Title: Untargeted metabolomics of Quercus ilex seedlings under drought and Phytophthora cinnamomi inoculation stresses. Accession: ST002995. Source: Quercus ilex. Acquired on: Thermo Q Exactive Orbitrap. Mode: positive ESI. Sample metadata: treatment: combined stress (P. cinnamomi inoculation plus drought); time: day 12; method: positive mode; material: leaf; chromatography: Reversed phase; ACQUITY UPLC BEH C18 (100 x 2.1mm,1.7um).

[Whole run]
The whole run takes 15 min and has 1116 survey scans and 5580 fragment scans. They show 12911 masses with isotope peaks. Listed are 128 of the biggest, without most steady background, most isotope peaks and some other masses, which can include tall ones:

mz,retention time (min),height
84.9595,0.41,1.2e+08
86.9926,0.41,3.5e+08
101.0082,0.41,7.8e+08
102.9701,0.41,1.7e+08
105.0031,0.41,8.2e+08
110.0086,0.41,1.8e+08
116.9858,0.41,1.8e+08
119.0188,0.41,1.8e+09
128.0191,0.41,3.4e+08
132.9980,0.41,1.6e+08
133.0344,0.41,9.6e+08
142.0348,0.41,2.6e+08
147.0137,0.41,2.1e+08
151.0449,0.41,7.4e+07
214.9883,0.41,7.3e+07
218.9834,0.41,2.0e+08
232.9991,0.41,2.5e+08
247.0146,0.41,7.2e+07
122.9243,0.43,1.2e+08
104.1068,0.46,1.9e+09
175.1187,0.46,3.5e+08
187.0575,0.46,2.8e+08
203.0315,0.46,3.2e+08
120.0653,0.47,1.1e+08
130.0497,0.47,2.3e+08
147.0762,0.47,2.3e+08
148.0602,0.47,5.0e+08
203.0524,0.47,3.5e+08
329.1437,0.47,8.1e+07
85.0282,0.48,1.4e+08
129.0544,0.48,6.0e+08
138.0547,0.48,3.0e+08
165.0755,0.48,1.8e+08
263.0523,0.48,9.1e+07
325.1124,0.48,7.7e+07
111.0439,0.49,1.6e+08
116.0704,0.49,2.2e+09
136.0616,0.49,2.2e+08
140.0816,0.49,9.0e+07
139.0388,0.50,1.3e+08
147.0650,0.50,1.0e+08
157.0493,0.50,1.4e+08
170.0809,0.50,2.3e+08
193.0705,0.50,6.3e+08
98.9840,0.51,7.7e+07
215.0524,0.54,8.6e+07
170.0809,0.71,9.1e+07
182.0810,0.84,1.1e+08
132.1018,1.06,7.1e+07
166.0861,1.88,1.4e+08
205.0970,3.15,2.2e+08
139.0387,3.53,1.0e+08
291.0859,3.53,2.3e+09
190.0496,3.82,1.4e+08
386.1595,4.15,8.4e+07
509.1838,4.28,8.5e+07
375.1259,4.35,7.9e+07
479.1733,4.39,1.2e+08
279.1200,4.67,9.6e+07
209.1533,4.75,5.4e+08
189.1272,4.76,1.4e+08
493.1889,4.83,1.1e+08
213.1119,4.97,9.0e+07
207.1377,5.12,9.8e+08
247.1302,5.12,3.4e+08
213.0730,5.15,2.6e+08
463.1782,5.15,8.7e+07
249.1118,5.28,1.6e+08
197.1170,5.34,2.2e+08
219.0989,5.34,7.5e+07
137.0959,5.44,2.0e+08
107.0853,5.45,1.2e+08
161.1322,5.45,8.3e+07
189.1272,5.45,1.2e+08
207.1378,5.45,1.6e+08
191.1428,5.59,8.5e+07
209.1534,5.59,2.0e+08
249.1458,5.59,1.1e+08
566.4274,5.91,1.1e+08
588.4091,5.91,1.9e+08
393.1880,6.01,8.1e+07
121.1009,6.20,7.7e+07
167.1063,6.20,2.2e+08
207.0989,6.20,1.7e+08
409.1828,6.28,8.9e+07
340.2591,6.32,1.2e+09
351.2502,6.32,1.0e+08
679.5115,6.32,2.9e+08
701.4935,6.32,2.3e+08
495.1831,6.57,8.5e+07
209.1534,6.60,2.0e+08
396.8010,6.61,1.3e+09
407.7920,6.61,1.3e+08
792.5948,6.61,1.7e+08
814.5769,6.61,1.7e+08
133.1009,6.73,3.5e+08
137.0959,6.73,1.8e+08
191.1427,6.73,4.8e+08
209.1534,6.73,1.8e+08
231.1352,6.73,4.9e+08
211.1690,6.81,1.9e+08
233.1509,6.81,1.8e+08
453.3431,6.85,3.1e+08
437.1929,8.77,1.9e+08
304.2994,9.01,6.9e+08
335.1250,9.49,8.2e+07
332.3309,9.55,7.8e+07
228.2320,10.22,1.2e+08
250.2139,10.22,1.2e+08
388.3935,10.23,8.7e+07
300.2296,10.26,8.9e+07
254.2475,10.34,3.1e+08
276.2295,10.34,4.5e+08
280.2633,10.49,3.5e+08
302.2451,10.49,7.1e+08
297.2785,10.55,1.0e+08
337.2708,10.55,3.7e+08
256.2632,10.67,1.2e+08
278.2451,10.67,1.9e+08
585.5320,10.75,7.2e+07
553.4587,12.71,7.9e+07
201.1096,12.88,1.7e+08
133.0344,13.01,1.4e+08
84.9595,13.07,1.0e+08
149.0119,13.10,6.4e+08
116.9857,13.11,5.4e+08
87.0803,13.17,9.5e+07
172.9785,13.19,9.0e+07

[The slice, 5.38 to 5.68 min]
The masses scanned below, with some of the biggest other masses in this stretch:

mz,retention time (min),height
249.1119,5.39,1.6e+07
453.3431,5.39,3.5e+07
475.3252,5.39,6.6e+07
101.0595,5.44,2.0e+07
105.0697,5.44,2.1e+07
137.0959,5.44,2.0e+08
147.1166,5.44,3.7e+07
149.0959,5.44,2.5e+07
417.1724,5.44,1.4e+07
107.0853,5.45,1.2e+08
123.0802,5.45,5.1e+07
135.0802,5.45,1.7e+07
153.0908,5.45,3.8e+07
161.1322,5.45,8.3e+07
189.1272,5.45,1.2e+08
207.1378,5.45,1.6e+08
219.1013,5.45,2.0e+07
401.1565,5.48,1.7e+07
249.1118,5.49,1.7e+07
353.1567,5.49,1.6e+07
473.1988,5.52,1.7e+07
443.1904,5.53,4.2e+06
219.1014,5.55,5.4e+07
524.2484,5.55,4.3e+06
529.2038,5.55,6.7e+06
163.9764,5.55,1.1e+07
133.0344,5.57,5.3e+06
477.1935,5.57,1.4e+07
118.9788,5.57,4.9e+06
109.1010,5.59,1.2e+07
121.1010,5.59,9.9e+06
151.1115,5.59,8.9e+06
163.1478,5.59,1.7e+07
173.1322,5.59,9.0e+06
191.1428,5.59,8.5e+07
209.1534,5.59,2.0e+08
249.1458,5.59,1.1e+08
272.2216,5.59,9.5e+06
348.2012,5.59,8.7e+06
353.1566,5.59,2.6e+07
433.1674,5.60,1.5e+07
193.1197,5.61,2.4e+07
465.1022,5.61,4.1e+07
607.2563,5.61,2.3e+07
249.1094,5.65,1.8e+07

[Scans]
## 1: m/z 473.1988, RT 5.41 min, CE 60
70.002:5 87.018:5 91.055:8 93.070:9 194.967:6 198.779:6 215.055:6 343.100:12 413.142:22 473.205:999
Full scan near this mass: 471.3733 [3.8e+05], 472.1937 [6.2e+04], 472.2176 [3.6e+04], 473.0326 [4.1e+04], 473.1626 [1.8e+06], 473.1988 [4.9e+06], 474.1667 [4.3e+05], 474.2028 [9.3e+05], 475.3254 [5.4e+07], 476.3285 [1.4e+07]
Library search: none. Candidate ion formulas, none certain: C20H34NaO11+, score 0.82. The first would be C20H34O11 as [M+Na]+. If C20H34NaO11+: fragment formulas: 413.142 C17H26NaO10+, 343.100 C13H20NaO9+, 215.055 C9H11O6+, 93.070 C7H9+, 91.055 C7H7+.

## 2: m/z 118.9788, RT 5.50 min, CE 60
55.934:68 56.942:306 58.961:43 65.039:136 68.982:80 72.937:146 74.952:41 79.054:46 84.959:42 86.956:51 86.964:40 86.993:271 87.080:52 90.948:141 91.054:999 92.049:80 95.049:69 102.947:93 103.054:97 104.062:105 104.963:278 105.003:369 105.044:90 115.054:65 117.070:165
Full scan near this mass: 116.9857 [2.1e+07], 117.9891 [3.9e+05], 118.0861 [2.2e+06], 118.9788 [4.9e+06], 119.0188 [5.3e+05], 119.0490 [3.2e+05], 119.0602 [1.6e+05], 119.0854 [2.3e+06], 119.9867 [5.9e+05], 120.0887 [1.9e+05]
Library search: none. No confident formula. Precursor loses C2H4 to 90.948, C2H6O to 72.937.

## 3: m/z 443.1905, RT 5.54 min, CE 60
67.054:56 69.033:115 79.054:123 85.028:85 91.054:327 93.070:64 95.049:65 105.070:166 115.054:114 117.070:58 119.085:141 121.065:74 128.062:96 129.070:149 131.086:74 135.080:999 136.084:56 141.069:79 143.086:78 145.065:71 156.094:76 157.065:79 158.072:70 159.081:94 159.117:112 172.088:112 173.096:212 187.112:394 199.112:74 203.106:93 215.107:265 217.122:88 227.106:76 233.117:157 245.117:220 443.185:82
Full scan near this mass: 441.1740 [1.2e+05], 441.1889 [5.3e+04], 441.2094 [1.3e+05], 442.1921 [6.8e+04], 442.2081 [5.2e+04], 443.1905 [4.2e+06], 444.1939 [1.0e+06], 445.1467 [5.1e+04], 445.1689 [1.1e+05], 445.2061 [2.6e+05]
Likely formula C21H30O10 ([M+H]+, ion C21H31O10+). Confidence 0.97. Likely class: Prenol lipids.
Annotated peaks: 67.054 C5H7+ | 69.033 C4H5O+ | 79.054 C6H7+ | 85.028 C4H5O2+ | 91.054 C7H7+ | 93.070 C7H9+ | 95.049 C6H7O+ | 105.070 C8H9+ | 115.054 C9H7+ | 117.070 C9H9+ | 119.085 C9H11+ | 121.065 C8H9O+ | 129.070 C10H9+ | 131.086 C10H11+ | 135.080 C9H11O+ | 141.069 C11H9+ | 143.086 C11H11+ | 145.065 C10H9O+ | 157.065 C11H9O+ | 159.081 C11H11O+ | 159.117 C12H15+ | 172.088 C12H12O+• | 173.096 C12H13O+ | 187.112 C13H15O+ | 199.112 C14H15O+ | 203.106 C13H15O2+ | 215.107 C14H15O2+ | 217.122 C14H17O2+ | 227.106 C15H15O2+ | 233.117 C14H17O3+ | 245.117 C15H17O3+
Structure candidates for C21H30O10 [M+H]+, most likely first: CC(C=CC1(O)C(C)=CC(=O)CC1(C)COC1OC(CO)C(O)C(O)C1O)=CC(=O)O (0.09) | CC(C=CC1(O)C(COC2OC(CO)C(O)C(O)C2O)=CC(=O)CC1(C)C)=CC(=O)O (0.08) | something else (0.83)

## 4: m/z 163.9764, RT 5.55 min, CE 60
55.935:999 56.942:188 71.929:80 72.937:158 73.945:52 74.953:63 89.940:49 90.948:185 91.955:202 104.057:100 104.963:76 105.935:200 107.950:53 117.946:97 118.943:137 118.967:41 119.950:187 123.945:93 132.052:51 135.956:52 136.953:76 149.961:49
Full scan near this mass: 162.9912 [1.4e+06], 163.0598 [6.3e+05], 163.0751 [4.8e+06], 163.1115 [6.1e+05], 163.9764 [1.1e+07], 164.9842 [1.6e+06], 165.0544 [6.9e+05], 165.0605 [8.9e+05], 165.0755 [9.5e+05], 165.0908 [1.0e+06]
Reads as inorganic or metal-containing ion. Confidence 0.80.

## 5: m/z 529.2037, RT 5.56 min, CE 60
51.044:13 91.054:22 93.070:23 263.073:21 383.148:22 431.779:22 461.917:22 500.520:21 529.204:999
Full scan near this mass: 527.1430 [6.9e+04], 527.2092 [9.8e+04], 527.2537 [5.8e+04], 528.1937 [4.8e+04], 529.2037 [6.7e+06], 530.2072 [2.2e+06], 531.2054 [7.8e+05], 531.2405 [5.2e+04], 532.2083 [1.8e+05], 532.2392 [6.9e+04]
Best ion formula, uncertain: C26H34NaO10+. Confidence 0.71.
Annotated peaks: 91.054 C7H7+ | 93.070 C7H9+ | 263.073 C8H16NaO8+ | 383.148 C22H23O6+ | 529.204 precursor

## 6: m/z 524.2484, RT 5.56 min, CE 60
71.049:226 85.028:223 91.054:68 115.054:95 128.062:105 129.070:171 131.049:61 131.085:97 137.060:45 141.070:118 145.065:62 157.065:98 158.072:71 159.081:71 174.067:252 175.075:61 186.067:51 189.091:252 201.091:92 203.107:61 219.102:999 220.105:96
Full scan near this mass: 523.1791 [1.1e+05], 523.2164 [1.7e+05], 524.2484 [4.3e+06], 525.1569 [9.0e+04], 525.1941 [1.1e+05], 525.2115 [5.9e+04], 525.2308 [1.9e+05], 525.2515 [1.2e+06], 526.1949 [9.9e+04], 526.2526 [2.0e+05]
Likely formula C26H34O10 ([M+NH4]+, ion C26H38NO10+). Confidence 0.98. Likely class: Lignan glycosides.
Annotated peaks: 71.049 C4H7O+ | 85.028 C4H5O2+ | 91.054 C7H7+ | 115.054 C9H7+ | 128.062 C10H8+• | 129.070 C10H9+ | 131.049 C9H7O+ | 131.085 C10H11+ | 137.060 C8H9O2+ | 141.070 C11H9+ | 145.065 C10H9O+ | 157.065 C11H9O+ | 159.081 C11H11O+ | 174.067 C11H10O2+• | 175.075 C11H11O2+ | 189.091 C12H13O2+ | 201.091 C13H13O2+ | 203.107 C13H15O2+ | 219.102 C13H15O3+
Structure candidates for C26H34O10 [M+NH4]+, most likely first: Aviculin, COc1cc(C2c3cc(O)c(OC)cc3CC(CO)C2COC2OC(C)C(O)C(O)C2O)ccc1O (0.10) | COc1cc(C2c3cc(O)c(OC)cc3CC(COC3OC(C)C(O)C(O)C3O)C2CO)ccc1O (in silico) (0.03) | something else (0.87)

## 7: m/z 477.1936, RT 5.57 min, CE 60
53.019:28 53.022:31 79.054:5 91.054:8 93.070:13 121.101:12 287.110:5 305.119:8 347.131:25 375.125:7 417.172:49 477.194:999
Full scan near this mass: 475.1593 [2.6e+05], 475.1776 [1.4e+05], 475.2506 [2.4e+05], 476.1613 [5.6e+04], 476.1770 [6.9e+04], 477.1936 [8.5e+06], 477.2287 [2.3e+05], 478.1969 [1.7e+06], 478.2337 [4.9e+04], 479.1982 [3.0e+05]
Best ion formula, uncertain: C19H34NaO12+. Confidence 0.66.
Annotated peaks: 79.054 C6H7+ | 91.054 C7H7+ | 93.070 C7H9+ | 121.101 C9H13+ | 287.110 C11H20NaO7+ | 347.131 C13H24NaO9+ | 375.125 C14H24NaO10+ | 417.172 C17H30NaO10+ | 477.194 precursor

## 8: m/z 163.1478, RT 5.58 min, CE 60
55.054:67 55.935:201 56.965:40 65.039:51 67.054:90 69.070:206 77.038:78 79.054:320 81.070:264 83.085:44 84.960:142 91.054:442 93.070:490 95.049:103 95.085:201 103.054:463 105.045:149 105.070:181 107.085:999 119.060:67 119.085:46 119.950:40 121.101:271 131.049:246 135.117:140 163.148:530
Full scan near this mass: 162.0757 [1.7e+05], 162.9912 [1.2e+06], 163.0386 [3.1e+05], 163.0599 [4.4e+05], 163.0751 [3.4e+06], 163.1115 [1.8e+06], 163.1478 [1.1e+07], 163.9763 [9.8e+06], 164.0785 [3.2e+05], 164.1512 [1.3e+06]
Ion formula C12H19+; adduct and structure open. Confidence 1.00.
Annotated peaks: 55.054 C4H7+ | 65.039 C5H5+ | 67.054 C5H7+ | 69.070 C5H9+ | 77.038 C6H5+ | 79.054 C6H7+ | 81.070 C6H9+ | 83.085 C6H11+ | 91.054 C7H7+ | 93.070 C7H9+ | 95.085 C7H11+ | 105.070 C8H9+ | 107.085 C8H11+ | 119.085 C9H11+ | 121.101 C9H13+ | 135.117 C10H15+ | 163.148 precursor

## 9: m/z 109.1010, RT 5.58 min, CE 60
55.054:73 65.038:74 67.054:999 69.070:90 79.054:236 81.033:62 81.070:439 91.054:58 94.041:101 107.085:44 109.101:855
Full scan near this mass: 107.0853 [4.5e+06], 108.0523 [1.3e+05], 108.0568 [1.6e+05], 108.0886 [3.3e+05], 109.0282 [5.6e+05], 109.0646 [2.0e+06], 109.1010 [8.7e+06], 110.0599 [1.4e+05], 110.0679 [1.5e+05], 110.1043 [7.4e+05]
Ion formula C8H13+; adduct and structure open. Confidence 1.00.
Annotated peaks: 55.054 C4H7+ | 65.038 C5H5+ | 67.054 C5H7+ | 69.070 C5H9+ | 79.054 C6H7+ | 81.070 C6H9+ | 109.101 precursor

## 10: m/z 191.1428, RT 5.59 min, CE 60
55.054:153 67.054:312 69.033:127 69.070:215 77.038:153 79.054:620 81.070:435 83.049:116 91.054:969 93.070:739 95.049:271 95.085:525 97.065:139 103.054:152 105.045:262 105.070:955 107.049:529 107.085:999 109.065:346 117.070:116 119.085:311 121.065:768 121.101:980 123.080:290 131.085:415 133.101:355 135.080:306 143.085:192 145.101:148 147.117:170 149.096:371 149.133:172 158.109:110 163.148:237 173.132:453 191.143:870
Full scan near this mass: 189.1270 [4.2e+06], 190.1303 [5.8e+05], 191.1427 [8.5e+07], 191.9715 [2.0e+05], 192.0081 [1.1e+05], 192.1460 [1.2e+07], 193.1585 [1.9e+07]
Ion formula C13H19O+; adduct and structure open. Confidence 1.00.
Annotated peaks: 55.054 C4H7+ | 67.054 C5H7+ | 69.033 C4H5O+ | 69.070 C5H9+ | 77.038 C6H5+ | 79.054 C6H7+ | 81.070 C6H9+ | 83.049 C5H7O+ | 91.054 C7H7+ | 93.070 C7H9+ | 95.049 C6H7O+ | 95.085 C7H11+ | 97.065 C6H9O+ | 103.054 C8H7+ | 105.070 C8H9+ | 107.049 C7H7O+ | 107.085 C8H11+ | 109.065 C7H9O+ | 117.070 C9H9+ | 119.085 C9H11+ | 121.065 C8H9O+ | 121.101 C9H13+ | 123.080 C8H11O+ | 131.085 C10H11+ | 133.101 C10H13+ | 135.080 C9H11O+ | 143.085 C11H11+ | 145.101 C11H13+ | 147.117 C11H15+ | 149.096 C10H13O+ | 149.133 C11H17+ | 158.109 C12H14+• | 163.148 C12H19+ | 173.132 C13H17+ | 191.143 precursor

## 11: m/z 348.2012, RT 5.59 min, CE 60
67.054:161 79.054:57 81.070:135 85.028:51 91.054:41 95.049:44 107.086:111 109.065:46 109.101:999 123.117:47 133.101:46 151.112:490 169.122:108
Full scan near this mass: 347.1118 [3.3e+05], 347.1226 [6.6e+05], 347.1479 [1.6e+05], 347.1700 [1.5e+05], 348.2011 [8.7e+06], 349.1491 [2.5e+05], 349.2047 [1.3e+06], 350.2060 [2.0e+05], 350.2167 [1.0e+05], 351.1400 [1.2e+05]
Likely formula C16H26O7 ([M+NH4]+, ion C16H30NO7+). Confidence 0.97.
Annotated peaks: 67.054 C5H7+ | 79.054 C6H7+ | 81.070 C6H9+ | 85.028 C4H5O2+ | 91.054 C7H7+ | 95.049 C6H7O+ | 107.086 C8H11+ | 109.065 C7H9O+ | 109.101 C8H13+ | 123.117 C9H15+ | 133.101 C10H13+ | 151.112 C10H15O+ | 169.122 C10H17O2+

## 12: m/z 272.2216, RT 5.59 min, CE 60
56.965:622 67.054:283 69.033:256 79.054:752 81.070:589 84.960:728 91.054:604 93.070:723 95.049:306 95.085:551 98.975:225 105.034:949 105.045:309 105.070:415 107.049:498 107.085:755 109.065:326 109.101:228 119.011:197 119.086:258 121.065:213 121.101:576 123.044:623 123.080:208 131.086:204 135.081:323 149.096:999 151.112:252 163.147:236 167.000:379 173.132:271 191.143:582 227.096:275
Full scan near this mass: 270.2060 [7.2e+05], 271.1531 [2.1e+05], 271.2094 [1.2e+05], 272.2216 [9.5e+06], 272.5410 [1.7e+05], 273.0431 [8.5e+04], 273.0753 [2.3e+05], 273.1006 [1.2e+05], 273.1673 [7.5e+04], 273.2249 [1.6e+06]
Likely formula C15H26O3 ([M+NH4]+, ion C15H30NO3+). Confidence 0.73.
Annotated peaks: 67.054 C5H7+ | 69.033 C4H5O+ | 79.054 C6H7+ | 81.070 C6H9+ | 91.054 C7H7+ | 93.070 C7H9+ | 95.049 C6H7O+ | 95.085 C7H11+ | 105.034 C7H5O+ | 105.070 C8H9+ | 107.049 C7H7O+ | 107.085 C8H11+ | 109.065 C7H9O+ | 109.101 C8H13+ | 119.086 C9H11+ | 121.065 C8H9O+ | 121.101 C9H13+ | 123.044 C7H7O2+ | 123.080 C8H11O+ | 131.086 C10H11+ | 135.081 C9H11O+ | 149.096 C10H13O+ | 163.147 C12H19+ | 173.132 C13H17+ | 191.143 C13H19O+

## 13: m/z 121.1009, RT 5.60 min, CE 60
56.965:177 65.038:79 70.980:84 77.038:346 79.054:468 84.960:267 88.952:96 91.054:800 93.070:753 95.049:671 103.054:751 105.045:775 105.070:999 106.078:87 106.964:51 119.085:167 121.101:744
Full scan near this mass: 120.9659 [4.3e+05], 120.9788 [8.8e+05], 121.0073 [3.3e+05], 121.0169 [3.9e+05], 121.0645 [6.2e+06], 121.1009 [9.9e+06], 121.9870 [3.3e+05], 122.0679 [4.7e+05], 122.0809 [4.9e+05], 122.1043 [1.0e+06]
Ion formula C9H13+; adduct and structure open. Confidence 0.99.
Annotated peaks: 65.038 C5H5+ | 77.038 C6H5+ | 79.054 C6H7+ | 91.054 C7H7+ | 93.070 C7H9+ | 105.070 C8H9+ | 121.101 precursor

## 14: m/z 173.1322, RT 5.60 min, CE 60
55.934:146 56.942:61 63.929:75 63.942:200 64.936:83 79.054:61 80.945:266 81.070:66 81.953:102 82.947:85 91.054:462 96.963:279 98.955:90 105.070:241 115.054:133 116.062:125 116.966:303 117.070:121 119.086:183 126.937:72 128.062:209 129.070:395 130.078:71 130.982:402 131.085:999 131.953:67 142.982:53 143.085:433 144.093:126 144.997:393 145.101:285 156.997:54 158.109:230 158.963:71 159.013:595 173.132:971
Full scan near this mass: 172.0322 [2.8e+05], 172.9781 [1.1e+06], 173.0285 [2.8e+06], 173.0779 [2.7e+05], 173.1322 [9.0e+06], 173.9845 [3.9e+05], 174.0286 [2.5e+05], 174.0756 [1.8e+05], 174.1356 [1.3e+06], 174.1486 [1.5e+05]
Elutes with scan 12, whose fragments include this mass, so it may be a piece formed before the scan. From this scan alone: Best ion formula, uncertain: C13H17+. Confidence 0.84.
Annotated peaks: 79.054 C6H7+ | 81.070 C6H9+ | 91.054 C7H7+ | 105.070 C8H9+ | 115.054 C9H7+ | 116.062 C9H8+• | 117.070 C9H9+ | 119.086 C9H11+ | 129.070 C10H9+ | 131.085 C10H11+ | 143.085 C11H11+ | 144.093 C11H12+• | 145.101 C11H13+ | 158.109 C12H14+• | 173.132 precursor

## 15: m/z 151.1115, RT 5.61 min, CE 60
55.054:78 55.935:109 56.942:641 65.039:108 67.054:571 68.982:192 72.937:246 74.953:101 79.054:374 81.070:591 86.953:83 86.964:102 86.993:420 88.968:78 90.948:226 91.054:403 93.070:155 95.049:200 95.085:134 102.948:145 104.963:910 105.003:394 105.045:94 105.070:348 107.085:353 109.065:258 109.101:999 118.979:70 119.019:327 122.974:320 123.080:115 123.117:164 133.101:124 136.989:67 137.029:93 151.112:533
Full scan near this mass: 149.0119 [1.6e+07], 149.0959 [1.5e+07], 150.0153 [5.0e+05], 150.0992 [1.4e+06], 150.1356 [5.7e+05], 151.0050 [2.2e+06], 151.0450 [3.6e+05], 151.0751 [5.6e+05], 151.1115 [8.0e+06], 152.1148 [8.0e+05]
Ion formula C10H15O+; adduct and structure open. Confidence 0.99.
Annotated peaks: 55.054 C4H7+ | 65.039 C5H5+ | 67.054 C5H7+ | 79.054 C6H7+ | 81.070 C6H9+ | 91.054 C7H7+ | 93.070 C7H9+ | 95.049 C6H7O+ | 95.085 C7H11+ | 105.070 C8H9+ | 107.085 C8H11+ | 109.065 C7H9O+ | 109.101 C8H13+ | 123.080 C8H11O+ | 123.117 C9H15+ | 133.101 C10H13+ | 151.112 precursor

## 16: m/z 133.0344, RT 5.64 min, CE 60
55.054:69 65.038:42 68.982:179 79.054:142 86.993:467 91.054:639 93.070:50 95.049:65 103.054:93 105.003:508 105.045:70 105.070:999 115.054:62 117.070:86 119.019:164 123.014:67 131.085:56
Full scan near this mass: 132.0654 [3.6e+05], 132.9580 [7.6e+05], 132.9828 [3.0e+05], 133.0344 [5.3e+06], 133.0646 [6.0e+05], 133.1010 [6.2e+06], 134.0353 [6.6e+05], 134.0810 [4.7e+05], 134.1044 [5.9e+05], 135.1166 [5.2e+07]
Likely magnesium adduct ion: MgC3H9O4+. Confidence 0.97. The spectrum may be mixed.

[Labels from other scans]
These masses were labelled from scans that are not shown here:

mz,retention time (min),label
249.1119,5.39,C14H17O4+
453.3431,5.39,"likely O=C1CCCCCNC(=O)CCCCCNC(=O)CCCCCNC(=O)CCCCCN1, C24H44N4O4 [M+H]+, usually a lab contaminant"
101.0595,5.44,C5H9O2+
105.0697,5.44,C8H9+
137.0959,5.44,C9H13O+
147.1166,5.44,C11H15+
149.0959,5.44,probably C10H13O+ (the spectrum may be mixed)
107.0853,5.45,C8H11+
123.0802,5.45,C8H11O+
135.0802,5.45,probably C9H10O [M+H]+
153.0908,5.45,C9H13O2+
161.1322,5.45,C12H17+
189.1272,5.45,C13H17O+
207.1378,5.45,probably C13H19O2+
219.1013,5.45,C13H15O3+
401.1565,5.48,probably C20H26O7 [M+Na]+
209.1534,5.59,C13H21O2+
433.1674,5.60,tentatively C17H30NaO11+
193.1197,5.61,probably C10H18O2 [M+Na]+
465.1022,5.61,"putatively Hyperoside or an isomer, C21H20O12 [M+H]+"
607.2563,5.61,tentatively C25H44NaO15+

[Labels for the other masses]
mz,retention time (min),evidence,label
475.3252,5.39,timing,"probably [M+Na]+ of the molecule that gives 453.3431 (likely O=C1CCCCCNC(=O)CCCCCNC(=O)CCCCCNC(=O)CCCCCN1), usually a lab contaminant"
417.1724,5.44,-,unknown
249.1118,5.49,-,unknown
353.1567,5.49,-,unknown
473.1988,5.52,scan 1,unknown
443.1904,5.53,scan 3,probably C21H30O10 [M+H]+
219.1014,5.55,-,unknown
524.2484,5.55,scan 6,probably C26H34O10 [M+NH4]+
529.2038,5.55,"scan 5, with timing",probably [M+Na]+ of the molecule that gives 524.2484 (C26H34O10)
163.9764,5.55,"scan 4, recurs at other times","probably an inorganic or metal-containing ion (perhaps background, or a peak's tail)"
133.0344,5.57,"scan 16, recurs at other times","probably a magnesium adduct ion (perhaps background, or a peak's tail)"
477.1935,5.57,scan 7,tentatively C19H34NaO12+
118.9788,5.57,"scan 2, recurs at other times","unknown (perhaps background, or a peak's tail)"
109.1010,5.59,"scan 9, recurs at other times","C8H13+ (perhaps background, or a peak's tail)"
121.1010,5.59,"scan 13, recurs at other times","C9H13+ (perhaps background, or a peak's tail)"
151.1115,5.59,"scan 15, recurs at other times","C10H15O+ (perhaps background, or a peak's tail)"
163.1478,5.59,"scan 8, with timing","C12H19+, probably an in-source fragment of the molecule that gives 272.2216 (C15H26O3)"
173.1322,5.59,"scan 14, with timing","C13H17+, probably an in-source fragment of the molecule that gives 272.2216 (C15H26O3)"
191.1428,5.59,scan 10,C13H19O+
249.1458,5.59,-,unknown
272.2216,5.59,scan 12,probably C15H26O3 [M+NH4]+
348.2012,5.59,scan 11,probably C16H26O7 [M+NH4]+
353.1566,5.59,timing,probably [M+Na]+ of the molecule that gives 348.2012 (C16H26O7)
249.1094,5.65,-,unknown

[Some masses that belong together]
- At 5.39 min, 2 masses probably come from one molecule, likely O=C1CCCCCNC(=O)CCCCCNC(=O)CCCCCNC(=O)CCCCCN1 (C24H44N4O4), usually a lab contaminant: 453.3431 [M+H]+ and 475.3252 [M+Na]+.
- At 5.55 min, 2 masses probably come from one molecule, C26H34O10: 524.2484 [M+NH4]+ and 529.2038 [M+Na]+.
- At 5.59 min, 3 masses probably come from one molecule, C15H26O3: 272.2216 [M+NH4]+, 163.1478 fragment and 173.1322 fragment.
- At 5.59 min, 2 masses probably come from one molecule, C16H26O7: 348.2012 [M+NH4]+ and 353.1566 [M+Na]+.